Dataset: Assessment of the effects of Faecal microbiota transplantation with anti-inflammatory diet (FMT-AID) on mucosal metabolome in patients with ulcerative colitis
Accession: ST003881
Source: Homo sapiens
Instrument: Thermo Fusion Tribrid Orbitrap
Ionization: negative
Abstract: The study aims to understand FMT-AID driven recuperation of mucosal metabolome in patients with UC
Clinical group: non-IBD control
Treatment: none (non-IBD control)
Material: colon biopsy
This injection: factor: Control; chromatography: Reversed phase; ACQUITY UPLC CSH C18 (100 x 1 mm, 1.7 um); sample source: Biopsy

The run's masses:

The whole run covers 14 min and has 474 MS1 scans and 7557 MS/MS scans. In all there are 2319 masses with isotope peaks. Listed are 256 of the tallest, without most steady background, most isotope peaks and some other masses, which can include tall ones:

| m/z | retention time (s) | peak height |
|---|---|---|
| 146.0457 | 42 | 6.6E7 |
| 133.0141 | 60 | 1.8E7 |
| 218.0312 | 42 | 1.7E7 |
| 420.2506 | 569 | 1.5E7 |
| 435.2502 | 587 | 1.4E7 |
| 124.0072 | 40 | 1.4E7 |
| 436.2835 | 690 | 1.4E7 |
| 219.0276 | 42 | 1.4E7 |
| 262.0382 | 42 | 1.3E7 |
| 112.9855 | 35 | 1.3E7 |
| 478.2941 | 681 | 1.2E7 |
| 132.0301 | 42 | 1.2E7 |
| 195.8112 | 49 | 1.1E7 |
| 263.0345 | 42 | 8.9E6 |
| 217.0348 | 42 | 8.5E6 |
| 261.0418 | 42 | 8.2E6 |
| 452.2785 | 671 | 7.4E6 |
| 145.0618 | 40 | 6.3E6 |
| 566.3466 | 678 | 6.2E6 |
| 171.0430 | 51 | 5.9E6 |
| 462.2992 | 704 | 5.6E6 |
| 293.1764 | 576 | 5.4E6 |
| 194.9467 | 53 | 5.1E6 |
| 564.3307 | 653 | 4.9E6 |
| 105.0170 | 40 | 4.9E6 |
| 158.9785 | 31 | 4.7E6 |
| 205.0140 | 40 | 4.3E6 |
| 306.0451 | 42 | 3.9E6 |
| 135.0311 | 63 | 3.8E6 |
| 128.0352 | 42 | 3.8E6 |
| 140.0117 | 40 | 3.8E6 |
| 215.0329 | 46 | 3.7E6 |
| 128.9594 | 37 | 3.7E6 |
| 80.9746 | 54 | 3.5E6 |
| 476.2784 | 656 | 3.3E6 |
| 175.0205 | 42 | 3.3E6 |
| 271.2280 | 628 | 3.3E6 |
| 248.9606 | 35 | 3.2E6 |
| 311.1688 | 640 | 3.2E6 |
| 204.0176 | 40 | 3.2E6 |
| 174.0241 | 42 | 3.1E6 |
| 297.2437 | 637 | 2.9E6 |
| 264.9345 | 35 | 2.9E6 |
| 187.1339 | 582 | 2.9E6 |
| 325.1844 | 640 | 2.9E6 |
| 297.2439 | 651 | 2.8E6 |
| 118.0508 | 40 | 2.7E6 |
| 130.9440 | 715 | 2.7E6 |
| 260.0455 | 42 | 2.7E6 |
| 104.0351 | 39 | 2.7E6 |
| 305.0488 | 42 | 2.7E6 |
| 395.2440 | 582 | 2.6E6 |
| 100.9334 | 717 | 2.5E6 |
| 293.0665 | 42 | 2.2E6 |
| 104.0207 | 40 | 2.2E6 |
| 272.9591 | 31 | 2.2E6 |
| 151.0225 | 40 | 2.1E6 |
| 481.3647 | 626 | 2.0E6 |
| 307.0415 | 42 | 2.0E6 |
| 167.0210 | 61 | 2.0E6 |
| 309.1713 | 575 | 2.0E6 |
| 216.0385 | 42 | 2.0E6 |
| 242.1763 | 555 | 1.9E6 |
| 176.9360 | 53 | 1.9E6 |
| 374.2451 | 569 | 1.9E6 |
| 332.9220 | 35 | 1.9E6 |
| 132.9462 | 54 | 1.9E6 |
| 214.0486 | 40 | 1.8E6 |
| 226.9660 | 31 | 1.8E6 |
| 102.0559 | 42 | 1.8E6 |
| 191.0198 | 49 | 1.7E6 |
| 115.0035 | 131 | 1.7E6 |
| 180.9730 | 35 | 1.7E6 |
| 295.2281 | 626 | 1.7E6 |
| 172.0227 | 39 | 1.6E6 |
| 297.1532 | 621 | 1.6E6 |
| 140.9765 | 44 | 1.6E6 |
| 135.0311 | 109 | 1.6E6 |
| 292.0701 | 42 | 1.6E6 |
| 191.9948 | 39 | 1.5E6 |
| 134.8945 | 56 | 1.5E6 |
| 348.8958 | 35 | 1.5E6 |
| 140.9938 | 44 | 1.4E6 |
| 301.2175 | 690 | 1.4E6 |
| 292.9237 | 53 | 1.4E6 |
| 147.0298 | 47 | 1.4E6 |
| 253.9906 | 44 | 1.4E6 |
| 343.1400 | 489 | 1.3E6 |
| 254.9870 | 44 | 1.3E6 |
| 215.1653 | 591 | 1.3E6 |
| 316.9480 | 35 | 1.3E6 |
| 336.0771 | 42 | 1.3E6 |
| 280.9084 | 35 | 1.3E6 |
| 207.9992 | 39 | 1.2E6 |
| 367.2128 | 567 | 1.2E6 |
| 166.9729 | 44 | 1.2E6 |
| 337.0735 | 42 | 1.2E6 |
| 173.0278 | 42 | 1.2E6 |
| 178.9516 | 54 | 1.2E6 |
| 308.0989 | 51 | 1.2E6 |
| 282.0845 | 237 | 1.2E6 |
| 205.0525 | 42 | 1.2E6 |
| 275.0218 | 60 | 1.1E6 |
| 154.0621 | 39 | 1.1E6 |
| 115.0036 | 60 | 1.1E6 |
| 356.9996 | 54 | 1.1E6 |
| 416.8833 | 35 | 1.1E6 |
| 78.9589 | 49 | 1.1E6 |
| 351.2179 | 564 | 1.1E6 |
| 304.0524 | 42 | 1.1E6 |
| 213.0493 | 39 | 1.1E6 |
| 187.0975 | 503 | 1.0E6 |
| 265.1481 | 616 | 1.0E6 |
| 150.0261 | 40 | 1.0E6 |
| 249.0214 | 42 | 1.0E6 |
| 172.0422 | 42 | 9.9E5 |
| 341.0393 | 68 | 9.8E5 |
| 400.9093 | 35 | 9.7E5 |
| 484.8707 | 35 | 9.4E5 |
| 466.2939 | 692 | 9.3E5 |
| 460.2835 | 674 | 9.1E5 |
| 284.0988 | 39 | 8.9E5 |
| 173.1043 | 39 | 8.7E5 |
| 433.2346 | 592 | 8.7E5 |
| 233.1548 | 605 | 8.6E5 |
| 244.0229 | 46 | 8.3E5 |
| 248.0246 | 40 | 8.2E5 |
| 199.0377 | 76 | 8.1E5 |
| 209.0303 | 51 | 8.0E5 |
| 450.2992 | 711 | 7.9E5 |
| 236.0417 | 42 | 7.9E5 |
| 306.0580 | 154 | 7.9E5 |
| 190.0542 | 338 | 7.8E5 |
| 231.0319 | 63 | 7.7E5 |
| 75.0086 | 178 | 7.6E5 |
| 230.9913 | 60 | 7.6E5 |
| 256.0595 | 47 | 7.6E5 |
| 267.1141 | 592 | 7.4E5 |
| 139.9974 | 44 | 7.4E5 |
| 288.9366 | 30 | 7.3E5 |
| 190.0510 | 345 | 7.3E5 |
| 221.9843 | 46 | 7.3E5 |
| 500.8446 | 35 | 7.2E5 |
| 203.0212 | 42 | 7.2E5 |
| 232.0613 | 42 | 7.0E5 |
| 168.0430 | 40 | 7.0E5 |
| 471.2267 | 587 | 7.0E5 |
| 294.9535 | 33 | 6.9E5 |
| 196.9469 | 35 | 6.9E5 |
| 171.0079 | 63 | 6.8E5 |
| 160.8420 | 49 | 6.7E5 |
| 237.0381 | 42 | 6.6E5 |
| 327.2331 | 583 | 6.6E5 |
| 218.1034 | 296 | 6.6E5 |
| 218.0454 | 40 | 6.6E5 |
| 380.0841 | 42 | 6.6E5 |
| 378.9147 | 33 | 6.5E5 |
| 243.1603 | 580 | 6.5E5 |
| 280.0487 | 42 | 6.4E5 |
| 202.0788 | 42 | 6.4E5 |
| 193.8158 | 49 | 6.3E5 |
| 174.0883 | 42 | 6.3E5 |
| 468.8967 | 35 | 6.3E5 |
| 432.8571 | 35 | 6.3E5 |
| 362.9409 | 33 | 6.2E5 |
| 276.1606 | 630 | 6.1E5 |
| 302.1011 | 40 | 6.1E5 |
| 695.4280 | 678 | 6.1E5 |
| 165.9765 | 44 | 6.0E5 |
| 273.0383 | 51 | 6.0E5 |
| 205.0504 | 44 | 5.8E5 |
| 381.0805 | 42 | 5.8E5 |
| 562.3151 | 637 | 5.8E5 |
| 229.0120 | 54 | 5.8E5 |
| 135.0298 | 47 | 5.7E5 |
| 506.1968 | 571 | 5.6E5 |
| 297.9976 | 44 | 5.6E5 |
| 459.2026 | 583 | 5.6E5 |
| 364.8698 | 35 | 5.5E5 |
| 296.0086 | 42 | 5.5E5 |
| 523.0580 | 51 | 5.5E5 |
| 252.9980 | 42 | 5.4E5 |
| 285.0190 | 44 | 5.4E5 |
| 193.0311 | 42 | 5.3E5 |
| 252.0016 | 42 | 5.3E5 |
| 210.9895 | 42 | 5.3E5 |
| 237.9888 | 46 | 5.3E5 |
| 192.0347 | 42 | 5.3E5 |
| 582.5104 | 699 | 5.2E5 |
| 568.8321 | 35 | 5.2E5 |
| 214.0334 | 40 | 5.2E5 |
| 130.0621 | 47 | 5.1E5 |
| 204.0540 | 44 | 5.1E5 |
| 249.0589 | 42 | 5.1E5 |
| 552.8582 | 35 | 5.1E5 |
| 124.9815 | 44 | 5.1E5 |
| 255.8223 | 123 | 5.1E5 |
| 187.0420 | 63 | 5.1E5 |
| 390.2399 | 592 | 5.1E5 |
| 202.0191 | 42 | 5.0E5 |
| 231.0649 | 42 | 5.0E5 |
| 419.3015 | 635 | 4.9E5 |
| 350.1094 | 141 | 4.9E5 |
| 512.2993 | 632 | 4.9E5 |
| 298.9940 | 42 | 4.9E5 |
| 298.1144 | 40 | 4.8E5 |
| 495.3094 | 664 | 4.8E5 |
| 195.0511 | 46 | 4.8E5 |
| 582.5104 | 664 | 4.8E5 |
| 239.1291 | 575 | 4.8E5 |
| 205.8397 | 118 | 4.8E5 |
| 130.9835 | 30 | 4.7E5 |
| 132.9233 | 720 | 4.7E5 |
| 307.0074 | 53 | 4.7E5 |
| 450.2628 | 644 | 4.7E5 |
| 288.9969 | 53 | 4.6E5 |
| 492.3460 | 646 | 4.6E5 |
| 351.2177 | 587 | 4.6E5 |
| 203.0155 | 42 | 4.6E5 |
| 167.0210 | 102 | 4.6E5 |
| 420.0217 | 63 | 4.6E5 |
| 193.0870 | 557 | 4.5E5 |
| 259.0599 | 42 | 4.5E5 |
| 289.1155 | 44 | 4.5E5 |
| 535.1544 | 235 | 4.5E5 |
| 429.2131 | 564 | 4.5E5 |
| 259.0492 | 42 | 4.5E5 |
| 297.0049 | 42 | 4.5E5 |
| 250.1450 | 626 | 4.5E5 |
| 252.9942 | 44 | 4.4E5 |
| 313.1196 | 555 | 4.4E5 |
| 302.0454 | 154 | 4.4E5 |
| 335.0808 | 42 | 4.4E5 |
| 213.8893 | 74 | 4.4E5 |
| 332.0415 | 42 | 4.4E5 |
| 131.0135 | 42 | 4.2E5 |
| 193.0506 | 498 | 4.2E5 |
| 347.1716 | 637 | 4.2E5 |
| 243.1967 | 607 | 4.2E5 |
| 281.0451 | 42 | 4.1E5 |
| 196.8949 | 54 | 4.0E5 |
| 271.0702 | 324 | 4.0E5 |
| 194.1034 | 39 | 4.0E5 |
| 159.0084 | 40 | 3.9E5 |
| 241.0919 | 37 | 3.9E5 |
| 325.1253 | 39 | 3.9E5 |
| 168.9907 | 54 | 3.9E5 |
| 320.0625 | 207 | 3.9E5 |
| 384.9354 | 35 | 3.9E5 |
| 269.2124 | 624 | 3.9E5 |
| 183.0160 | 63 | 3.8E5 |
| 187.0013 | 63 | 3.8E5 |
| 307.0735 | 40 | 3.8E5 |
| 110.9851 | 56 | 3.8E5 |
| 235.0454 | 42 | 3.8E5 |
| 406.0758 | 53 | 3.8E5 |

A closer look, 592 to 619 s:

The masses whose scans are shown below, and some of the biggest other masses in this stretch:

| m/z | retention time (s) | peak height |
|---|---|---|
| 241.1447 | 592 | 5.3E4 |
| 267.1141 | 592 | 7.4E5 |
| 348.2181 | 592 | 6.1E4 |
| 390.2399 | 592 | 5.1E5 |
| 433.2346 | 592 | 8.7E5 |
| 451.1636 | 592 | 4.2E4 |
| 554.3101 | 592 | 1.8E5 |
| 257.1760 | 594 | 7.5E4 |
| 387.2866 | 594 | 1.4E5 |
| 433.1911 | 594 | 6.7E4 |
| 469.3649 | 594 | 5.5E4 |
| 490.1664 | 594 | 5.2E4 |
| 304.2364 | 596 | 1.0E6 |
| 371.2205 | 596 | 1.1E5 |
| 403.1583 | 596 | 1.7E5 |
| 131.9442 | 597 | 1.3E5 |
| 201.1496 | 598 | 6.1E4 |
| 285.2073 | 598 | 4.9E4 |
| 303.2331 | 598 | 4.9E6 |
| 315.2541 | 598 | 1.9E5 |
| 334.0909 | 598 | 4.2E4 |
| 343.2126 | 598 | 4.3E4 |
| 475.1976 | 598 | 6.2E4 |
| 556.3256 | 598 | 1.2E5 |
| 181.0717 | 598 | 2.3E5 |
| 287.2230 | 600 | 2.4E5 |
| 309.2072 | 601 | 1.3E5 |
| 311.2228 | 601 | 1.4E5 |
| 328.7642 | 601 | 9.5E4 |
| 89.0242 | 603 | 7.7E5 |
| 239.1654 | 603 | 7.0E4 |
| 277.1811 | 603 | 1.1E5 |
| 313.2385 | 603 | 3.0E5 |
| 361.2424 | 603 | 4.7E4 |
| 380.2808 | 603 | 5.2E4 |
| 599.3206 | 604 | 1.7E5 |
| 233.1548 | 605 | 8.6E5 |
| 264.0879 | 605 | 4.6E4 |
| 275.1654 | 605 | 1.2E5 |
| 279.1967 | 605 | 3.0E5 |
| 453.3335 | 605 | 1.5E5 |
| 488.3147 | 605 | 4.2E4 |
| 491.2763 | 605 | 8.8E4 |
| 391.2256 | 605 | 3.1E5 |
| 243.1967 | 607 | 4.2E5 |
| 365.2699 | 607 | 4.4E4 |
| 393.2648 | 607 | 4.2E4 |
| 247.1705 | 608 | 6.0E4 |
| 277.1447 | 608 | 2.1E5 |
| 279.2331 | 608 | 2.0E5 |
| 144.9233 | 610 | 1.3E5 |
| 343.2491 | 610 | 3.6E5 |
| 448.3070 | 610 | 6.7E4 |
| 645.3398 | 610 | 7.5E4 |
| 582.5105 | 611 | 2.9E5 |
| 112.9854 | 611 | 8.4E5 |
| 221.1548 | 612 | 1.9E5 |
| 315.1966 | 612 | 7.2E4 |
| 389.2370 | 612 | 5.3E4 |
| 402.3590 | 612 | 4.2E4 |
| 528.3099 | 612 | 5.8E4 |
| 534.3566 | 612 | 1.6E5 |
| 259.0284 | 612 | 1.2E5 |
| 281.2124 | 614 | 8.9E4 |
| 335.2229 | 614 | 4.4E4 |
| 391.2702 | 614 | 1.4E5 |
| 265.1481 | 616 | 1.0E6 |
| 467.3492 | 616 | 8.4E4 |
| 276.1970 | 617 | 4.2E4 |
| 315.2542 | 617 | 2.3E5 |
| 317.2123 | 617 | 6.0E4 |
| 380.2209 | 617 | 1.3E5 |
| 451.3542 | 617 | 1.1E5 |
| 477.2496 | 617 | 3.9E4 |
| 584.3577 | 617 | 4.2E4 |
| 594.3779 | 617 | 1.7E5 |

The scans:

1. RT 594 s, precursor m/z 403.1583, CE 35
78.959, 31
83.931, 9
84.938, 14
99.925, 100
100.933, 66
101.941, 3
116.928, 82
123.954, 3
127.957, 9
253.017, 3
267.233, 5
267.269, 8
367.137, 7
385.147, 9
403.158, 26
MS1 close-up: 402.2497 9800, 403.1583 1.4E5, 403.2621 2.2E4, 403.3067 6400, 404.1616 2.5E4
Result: Reads as iron adduct ion (FeC18H34NO3Cl-).

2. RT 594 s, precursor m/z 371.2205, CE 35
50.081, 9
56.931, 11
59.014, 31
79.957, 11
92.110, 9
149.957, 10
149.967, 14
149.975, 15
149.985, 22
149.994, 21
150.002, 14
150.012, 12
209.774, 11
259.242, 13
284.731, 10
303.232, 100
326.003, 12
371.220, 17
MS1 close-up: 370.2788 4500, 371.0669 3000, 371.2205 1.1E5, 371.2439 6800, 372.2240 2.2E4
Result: Ion formula C21H32NaO4-; adduct and structure open. This ion alone may not settle the call.

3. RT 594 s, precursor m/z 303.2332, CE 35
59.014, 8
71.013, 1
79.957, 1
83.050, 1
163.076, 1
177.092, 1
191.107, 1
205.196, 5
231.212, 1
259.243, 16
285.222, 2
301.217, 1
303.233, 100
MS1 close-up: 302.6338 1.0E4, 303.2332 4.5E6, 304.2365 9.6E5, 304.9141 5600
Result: Lipid FA 20:4 (C20H32O2, [M-H]-), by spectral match. Class: fatty acid.
Fragment ions: 303.233: C20H31O2- (precursor); 285.222: C20H29O- (loss of H2O); 259.243: C19H31- (loss of CO2); 231.212: C17H27- (loss of C3H4O2); 205.196: C15H25- (loss of C5H6O2); 191.107: C12H15O2-; 177.092: C11H13O2-; 163.076: C10H11O2-; 83.050: C5H7O-; 71.013: C3H3O2-; 59.014: C2H3O2-

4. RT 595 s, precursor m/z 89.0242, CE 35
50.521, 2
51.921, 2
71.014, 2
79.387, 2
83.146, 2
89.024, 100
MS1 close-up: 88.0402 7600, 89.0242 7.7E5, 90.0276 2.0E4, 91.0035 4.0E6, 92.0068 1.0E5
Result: Ion formula C3H5O3-; adduct and structure open. This scan alone may not settle the call.

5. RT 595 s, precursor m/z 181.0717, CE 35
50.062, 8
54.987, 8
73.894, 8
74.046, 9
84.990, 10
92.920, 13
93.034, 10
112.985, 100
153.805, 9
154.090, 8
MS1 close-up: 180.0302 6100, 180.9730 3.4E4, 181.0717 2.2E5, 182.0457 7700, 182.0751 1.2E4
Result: Best ion formula, uncertain: C6H13O6-. This scan alone may not settle the call. Much of the strong signal is not assigned to this ion.

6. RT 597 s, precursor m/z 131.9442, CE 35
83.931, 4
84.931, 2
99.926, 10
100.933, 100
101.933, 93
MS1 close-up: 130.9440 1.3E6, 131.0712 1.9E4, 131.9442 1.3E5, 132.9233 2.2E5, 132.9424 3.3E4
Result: Reads as inorganic or metal-containing ion.

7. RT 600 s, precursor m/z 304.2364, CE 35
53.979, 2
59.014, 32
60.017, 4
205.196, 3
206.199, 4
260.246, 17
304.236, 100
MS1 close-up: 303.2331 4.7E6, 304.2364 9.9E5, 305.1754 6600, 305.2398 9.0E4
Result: Likely the lipid FA 20:4 (C20H32O2, [M-H]-). What was isolated is the M+1 isotope of that ion.

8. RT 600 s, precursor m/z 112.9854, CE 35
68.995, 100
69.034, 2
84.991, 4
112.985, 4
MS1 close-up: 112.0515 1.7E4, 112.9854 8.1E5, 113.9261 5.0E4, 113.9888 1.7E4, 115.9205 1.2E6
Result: [M-H]- of C2HF3O2, probably Trifluoroacetic acid, O=C(O)C(F)(F)F. Likely class: Carboxylic acids and derivatives.
Fragment ions: 112.985: C2F3O2- (precursor); 84.991: CF3O- (loss of CO); 68.995: CF3- (loss of CO2)
Structure candidates for C2HF3O2 [M-H]-, most likely first: Trifluoroacetic acid, O=C(O)C(F)(F)F 0.81; not listed 0.19

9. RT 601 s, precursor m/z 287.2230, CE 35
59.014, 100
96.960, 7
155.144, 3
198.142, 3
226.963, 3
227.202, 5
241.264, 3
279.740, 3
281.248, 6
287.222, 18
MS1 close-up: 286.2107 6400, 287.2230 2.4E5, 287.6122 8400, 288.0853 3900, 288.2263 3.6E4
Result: Likely formula C16H32O4 ([M-H]-, ion C16H31O4-). Likely class: Fatty Acyls.
Fragment ions: 287.222: C16H31O4- (precursor); 227.202: C14H27O2- (loss of C2H4O2); 59.014: C2H3O2-
Structure candidates for C16H32O4 [M-H]-, most likely first: CCCCCCCCCC(O)CCCC(O)CC(=O)O (in silico) 0.09; CCCCCCCCC(O)CCCCC(O)CC(=O)O (in silico) 0.06; 3,15-dihydroxyhexadecanoic acid, CC(O)CCCCCCCCCCCC(O)CC(=O)O 0.04; not listed 0.81

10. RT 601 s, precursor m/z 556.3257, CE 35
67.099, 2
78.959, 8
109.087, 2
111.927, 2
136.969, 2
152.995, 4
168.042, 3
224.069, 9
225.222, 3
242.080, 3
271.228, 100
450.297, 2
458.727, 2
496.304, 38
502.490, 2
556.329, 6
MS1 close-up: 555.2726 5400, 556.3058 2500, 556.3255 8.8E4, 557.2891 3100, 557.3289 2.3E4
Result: A weak lead: LPC 16:0;O, C24H50NO8P, [M+HCOO]-.
Fragment ions: 556.329: C25H51NO10P- (precursor); 496.304: C23H47NO8P- (loss of C2H4O2); 271.228: C16H31O3-; 224.069: C7H15NO5P-; 78.959: O3P-

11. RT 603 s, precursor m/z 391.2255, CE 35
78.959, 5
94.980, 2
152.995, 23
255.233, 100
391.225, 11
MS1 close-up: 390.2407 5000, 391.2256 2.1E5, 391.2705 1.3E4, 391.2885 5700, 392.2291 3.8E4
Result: [M-H]- of C19H37O6P; a weak lead is CPA(16:0/0:0), CCCCCCCCCCCCCCCC(=O)OCC1COP(=O)(O)O1 or something close to it. Likely class: Glycerophospholipids.
Fragment ions: 391.225: C19H36O6P- (precursor); 255.233: C16H31O2-; 152.995: C3H6O5P-; 78.959: O3P-

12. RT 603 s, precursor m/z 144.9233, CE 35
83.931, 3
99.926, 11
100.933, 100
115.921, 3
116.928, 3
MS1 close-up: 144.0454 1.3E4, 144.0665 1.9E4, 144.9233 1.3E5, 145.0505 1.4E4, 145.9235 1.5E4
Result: Reads as inorganic or metal-containing ion.

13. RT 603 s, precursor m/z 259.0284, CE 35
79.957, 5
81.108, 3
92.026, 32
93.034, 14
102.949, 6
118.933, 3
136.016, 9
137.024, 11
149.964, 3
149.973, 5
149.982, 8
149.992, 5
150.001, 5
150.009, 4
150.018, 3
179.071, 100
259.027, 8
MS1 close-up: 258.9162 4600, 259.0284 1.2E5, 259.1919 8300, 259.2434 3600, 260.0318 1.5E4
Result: [M-H]- of C10H12O6S, probably propyl 4-hydroxybenzoate sulfate, CCCOC(=O)c1ccc(OS(=O)(=O)O)cc1. Likely class: Benzene and substituted derivatives.
Fragment ions: 259.027: C10H11O6S- (precursor); 179.071: C10H11O3- (piece *Oc1ccc(C(=O)OCCC)cc1); 137.024: C7H5O3-; 93.034: C6H5O-; 92.026: C6H4O-•
Structure candidates for C10H12O6S [M-H]-, most likely first: propyl 4-hydroxybenzoate sulfate, CCCOC(=O)c1ccc(OS(=O)(=O)O)cc1 0.75; not listed 0.25

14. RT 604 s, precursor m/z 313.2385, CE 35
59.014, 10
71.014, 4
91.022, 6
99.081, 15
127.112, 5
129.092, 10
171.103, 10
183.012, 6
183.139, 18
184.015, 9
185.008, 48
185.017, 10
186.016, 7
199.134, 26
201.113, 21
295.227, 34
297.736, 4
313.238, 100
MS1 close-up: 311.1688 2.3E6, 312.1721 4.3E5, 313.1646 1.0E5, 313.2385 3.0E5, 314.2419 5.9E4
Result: Ion formula C18H33O4-; adduct and structure open. Likely class: Fatty Acyls.
Fragment ions: 313.238: C18H33O4- (precursor); 295.227: C18H31O3- (loss of H2O); 201.113: C10H17O4-; 199.134: C11H19O3-; 183.139: C11H19O2-; 171.103: C9H15O3-; 129.092: C7H13O2-; 127.112: C8H15O-; 99.081: C6H11O-; 71.014: C3H3O2-; 59.014: C2H3O2-

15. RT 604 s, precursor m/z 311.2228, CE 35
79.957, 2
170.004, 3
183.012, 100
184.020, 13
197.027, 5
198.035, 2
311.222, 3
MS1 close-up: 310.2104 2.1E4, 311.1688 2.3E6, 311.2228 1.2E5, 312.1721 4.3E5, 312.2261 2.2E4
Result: Ion formula C18H31O4-; adduct and structure open. The spectrum may be mixed.

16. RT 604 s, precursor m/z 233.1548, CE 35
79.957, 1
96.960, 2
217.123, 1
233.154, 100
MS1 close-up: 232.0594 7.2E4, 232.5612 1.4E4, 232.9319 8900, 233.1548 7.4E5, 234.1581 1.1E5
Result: Ion formula C15H21O2-; adduct and structure open.

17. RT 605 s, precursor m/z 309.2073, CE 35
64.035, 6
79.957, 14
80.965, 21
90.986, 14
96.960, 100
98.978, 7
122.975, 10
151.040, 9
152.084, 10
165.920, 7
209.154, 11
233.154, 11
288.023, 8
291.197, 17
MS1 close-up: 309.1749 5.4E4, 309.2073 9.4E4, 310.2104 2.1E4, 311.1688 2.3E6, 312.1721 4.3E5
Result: Likely formula C18H30O4 ([M-H]-, ion C18H29O4-). Much of the strong signal is not assigned to this ion.

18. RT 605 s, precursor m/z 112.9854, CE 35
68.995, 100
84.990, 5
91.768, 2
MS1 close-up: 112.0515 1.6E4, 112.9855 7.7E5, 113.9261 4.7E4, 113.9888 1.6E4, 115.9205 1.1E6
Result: Best ion formula, uncertain: C2F3O2-.
Fragment ions: 84.990: CF3O- (loss of CO); 68.995: CF3- (loss of CO2)
Structure candidates for C2HF3O2 [M-H]-, most likely first: Trifluoroacetic acid, O=C(O)C(F)(F)F 0.49; not listed 0.51

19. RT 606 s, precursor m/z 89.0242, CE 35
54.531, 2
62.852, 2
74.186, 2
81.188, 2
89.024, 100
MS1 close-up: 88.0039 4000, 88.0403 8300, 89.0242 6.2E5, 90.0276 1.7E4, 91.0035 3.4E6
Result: Best ion formula, uncertain: C3H5O3-. This scan alone may not settle the call.

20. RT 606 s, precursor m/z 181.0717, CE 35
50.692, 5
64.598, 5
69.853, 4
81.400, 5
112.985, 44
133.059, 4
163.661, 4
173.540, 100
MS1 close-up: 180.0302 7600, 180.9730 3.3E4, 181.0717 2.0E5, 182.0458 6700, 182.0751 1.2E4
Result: Best ion formula, uncertain: C6H13O6-. This scan alone may not settle the call. Much of the strong signal is not assigned to this ion.

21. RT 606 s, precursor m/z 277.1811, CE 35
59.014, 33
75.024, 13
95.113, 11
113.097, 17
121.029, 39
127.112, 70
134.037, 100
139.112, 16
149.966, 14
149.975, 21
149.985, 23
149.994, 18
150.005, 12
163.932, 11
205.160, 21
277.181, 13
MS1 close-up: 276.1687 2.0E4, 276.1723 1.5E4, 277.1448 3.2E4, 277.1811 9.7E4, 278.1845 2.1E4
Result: Likely formula C17H26O3 ([M-H]-, ion C17H25O3-).
Fragment ions: 277.181: C17H25O3- (precursor); 205.160: C14H21O- (loss of C3H4O2); 139.112: C9H15O-; 134.037: C8H6O2-•; 127.112: C8H15O-; 121.029: C7H5O2-; 113.097: C7H13O-; 59.014: C2H3O2-

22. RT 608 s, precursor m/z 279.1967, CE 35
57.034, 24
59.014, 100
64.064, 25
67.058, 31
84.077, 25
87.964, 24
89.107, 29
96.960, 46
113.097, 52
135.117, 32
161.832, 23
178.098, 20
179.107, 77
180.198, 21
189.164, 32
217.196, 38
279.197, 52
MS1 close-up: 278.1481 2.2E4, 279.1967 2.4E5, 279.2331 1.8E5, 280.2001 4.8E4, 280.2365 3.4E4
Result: A weak lead: FA 17:3;O, C17H28O3, [M-H]-.
Fragment ions: 279.197: C17H27O3- (precursor); 217.196: C16H25- (loss of CH2O3); 189.164: C14H21- (loss of C3H6O3); 179.107: C11H15O2-; 135.117: C10H15-; 113.097: C7H13O-; 59.014: C2H3O2-; 57.034: C3H5O-

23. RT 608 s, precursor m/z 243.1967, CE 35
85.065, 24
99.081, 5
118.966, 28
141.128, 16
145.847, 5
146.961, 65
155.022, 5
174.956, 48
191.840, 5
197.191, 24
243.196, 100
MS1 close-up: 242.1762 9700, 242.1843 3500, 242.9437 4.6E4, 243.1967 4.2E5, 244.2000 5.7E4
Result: Reads as inorganic or metal-containing ion.

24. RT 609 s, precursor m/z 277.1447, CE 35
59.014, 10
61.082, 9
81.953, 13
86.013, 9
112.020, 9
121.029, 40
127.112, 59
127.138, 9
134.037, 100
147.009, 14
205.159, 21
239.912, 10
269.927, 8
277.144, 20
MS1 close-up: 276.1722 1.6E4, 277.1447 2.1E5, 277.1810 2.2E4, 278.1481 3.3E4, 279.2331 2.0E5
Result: Likely formula C16H22O4 ([M-H]-, ion C16H21O4-). Likely class: Benzene and substituted derivatives.
Fragment ions: 277.144: C16H21O4- (precursor); 205.159: C14H21O- (loss of C2O3); 134.037: C8H6O2-•; 127.112: C8H15O-; 121.029: C7H5O2-; 59.014: C2H3O2-

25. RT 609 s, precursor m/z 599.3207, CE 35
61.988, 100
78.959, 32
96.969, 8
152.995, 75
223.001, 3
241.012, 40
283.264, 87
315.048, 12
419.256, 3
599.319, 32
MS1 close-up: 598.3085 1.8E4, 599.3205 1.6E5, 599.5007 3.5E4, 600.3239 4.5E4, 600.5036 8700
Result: Ion formula C27H52O12P-; adduct and structure open. Likely class: Glycerophospholipids.
Fragment ions: 599.319: C27H52O12P- (precursor); 315.048: C9H16O10P-; 283.264: C18H35O2-; 241.012: C6H10O8P-; 152.995: C3H6O5P-; 96.969: H2O4P-; 78.959: O3P-

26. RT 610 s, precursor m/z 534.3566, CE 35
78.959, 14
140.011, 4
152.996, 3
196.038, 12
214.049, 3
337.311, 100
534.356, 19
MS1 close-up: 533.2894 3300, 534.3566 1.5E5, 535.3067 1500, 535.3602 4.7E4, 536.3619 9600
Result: Fragments are those of a lysophosphatidylethanolamine. Mass fits LPE 22:1, C27H54NO7P, as [M-H]-.
Fragment ions: 534.356: C27H53NO7P- (precursor); 337.311: C22H41O2-; 196.038: C5H11NO5P-; 78.959: O3P-

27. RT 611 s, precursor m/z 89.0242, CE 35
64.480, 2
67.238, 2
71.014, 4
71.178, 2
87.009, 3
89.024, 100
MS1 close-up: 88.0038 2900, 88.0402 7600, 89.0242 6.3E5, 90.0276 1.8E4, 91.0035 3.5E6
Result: Likely formula C3H6O3 ([M-H]-, ion C3H5O3-).

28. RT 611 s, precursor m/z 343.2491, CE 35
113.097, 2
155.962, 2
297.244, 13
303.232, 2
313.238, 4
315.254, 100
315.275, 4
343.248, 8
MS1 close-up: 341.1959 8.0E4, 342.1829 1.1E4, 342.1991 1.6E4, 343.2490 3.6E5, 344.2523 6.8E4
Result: Ion formula C19H35O5-; adduct and structure open. Likely class: Fatty Acyls.
Fragment ions: 343.248: C19H35O5- (precursor); 315.254: C18H35O4- (loss of CO); 297.244: C18H33O3- (loss of CH2O2)

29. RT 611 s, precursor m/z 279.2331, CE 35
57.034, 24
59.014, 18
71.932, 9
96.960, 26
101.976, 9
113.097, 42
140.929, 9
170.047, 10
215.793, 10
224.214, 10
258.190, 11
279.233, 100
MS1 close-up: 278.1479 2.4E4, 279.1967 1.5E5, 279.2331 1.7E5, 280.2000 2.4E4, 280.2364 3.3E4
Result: Ion formula C18H31O2-; adduct and structure open. Possibly formed in the source.
Fragment ions: 279.233: C18H31O2- (precursor); 113.097: C7H13O-; 59.014: C2H3O2-; 57.034: C3H5O-

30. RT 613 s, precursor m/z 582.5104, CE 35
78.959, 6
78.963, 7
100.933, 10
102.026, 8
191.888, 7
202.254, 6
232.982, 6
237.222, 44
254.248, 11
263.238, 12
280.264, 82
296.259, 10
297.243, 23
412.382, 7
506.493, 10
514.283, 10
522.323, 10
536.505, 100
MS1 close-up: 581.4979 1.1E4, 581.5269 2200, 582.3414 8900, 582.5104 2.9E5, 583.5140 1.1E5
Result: Ion formula C35H68NO5-; adduct and structure open. Likely class: Sphingolipids.
Fragment ions: 536.505: C34H66NO3- (loss of CH2O2); 506.493: C33H64NO2- (loss of C2H4O3); 297.243: C18H33O3-; 296.259: C18H34NO2-; 280.264: C18H34NO-; 263.238: C18H31O-; 254.248: C16H32NO-; 237.222: C16H29O-

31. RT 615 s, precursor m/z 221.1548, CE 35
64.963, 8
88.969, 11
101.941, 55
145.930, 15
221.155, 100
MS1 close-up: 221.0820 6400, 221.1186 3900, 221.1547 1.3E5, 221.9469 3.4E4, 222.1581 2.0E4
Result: Best ion formula, uncertain: C14H21O2-.

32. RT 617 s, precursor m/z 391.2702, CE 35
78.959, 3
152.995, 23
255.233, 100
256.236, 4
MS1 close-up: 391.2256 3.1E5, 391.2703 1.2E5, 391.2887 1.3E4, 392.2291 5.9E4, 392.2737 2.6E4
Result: Best ion formula, uncertain: C20H39O7-. The spectrum may be mixed.
Fragment ions: 255.233: C16H31O2-

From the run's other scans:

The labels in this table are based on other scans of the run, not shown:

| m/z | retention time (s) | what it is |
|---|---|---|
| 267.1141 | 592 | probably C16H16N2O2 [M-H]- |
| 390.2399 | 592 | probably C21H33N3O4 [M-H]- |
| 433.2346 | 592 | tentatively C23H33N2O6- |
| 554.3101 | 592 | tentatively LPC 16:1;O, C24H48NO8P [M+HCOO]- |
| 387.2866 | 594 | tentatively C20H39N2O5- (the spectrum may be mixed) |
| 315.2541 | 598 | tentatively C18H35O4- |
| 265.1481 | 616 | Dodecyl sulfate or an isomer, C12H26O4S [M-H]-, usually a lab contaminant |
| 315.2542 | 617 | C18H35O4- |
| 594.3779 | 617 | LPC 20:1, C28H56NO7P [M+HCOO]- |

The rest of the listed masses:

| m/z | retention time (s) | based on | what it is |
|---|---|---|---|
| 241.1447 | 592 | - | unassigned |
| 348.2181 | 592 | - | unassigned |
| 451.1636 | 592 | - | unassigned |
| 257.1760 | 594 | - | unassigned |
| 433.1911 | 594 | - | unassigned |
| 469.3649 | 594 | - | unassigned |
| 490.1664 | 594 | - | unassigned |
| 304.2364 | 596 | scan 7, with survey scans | probably an isotope peak of 303.2331 |
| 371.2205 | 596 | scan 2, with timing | probably [M-H+HCOONa]- of the molecule that gives 303.2331 (putatively FA 20:4) |
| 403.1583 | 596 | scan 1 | probably an iron adduct ion |
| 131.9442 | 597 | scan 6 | probably an inorganic or metal-containing ion |
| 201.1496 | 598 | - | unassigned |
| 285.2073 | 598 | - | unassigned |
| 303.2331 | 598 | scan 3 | putatively FA 20:4, C20H32O2 [M-H]- |
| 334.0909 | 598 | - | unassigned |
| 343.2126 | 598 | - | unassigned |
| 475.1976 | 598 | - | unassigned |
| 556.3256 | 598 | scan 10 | tentatively LPC 16:0;O, C24H50NO8P [M+HCOO]- |
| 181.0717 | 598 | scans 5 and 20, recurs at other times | tentatively C6H13O6- (the spectrum may be mixed) (perhaps background, or a peak's tail) |
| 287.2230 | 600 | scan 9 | probably C16H32O4 [M-H]- |
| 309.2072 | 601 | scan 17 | probably C18H30O4 [M-H]- (the spectrum may be mixed) |
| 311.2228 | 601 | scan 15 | probably C18H31O4- (the spectrum may be mixed) |
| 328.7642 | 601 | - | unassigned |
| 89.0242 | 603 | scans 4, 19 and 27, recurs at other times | probably C3H6O3 [M-H]- (perhaps background, or a peak's tail) |
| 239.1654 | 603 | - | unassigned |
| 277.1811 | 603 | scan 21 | probably C17H26O3 [M-H]- |
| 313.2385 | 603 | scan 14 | C18H33O4- |
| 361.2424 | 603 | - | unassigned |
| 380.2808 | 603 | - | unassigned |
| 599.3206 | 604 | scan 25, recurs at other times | C27H52O12P- (perhaps background, or a peak's tail) |
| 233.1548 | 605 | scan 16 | probably C15H21O2- |
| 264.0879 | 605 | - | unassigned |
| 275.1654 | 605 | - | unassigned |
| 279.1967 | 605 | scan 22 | tentatively FA 17:3;O, C17H28O3 [M-H]- |
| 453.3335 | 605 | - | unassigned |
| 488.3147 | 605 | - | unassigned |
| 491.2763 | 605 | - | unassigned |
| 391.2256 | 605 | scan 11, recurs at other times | tentatively CPA(16:0/0:0) or an isomer, C19H37O6P [M-H]- (perhaps background, or a peak's tail) |
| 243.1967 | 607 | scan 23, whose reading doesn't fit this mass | unassigned |
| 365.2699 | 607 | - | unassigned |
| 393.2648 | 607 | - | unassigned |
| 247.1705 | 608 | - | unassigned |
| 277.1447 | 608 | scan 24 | probably C16H22O4 [M-H]- |
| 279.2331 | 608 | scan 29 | C18H31O2- |
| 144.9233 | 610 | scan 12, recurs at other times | probably an inorganic or metal-containing ion (perhaps background, or a peak's tail) |
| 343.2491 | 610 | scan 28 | C19H35O5- |
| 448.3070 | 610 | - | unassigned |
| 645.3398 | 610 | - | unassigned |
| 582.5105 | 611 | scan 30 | C35H68NO5- |
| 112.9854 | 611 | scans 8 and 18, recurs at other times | likely Trifluoroacetic acid, C2HF3O2 [M-H]-, usually a lab contaminant (perhaps background, or a peak's tail) |
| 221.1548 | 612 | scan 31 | tentatively C14H21O2- |
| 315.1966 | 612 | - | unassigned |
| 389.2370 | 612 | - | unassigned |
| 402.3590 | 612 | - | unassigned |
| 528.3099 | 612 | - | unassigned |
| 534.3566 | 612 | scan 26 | LPE 22:1, C27H54NO7P [M-H]- |
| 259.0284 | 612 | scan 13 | likely propyl 4-hydroxybenzoate sulfate, C10H12O6S [M-H]- |
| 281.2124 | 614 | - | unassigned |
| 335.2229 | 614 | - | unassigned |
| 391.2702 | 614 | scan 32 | tentatively C20H39O7- (the spectrum may be mixed) |
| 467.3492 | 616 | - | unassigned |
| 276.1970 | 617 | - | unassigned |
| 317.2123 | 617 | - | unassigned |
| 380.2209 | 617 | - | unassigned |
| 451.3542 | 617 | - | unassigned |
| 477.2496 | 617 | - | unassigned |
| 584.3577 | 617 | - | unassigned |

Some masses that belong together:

- At 598 s, 2 masses probably come from one molecule, putatively FA 20:4 (C20H32O2): 303.2331 [M-H]- and 371.2205 [M-H+HCOONa]-.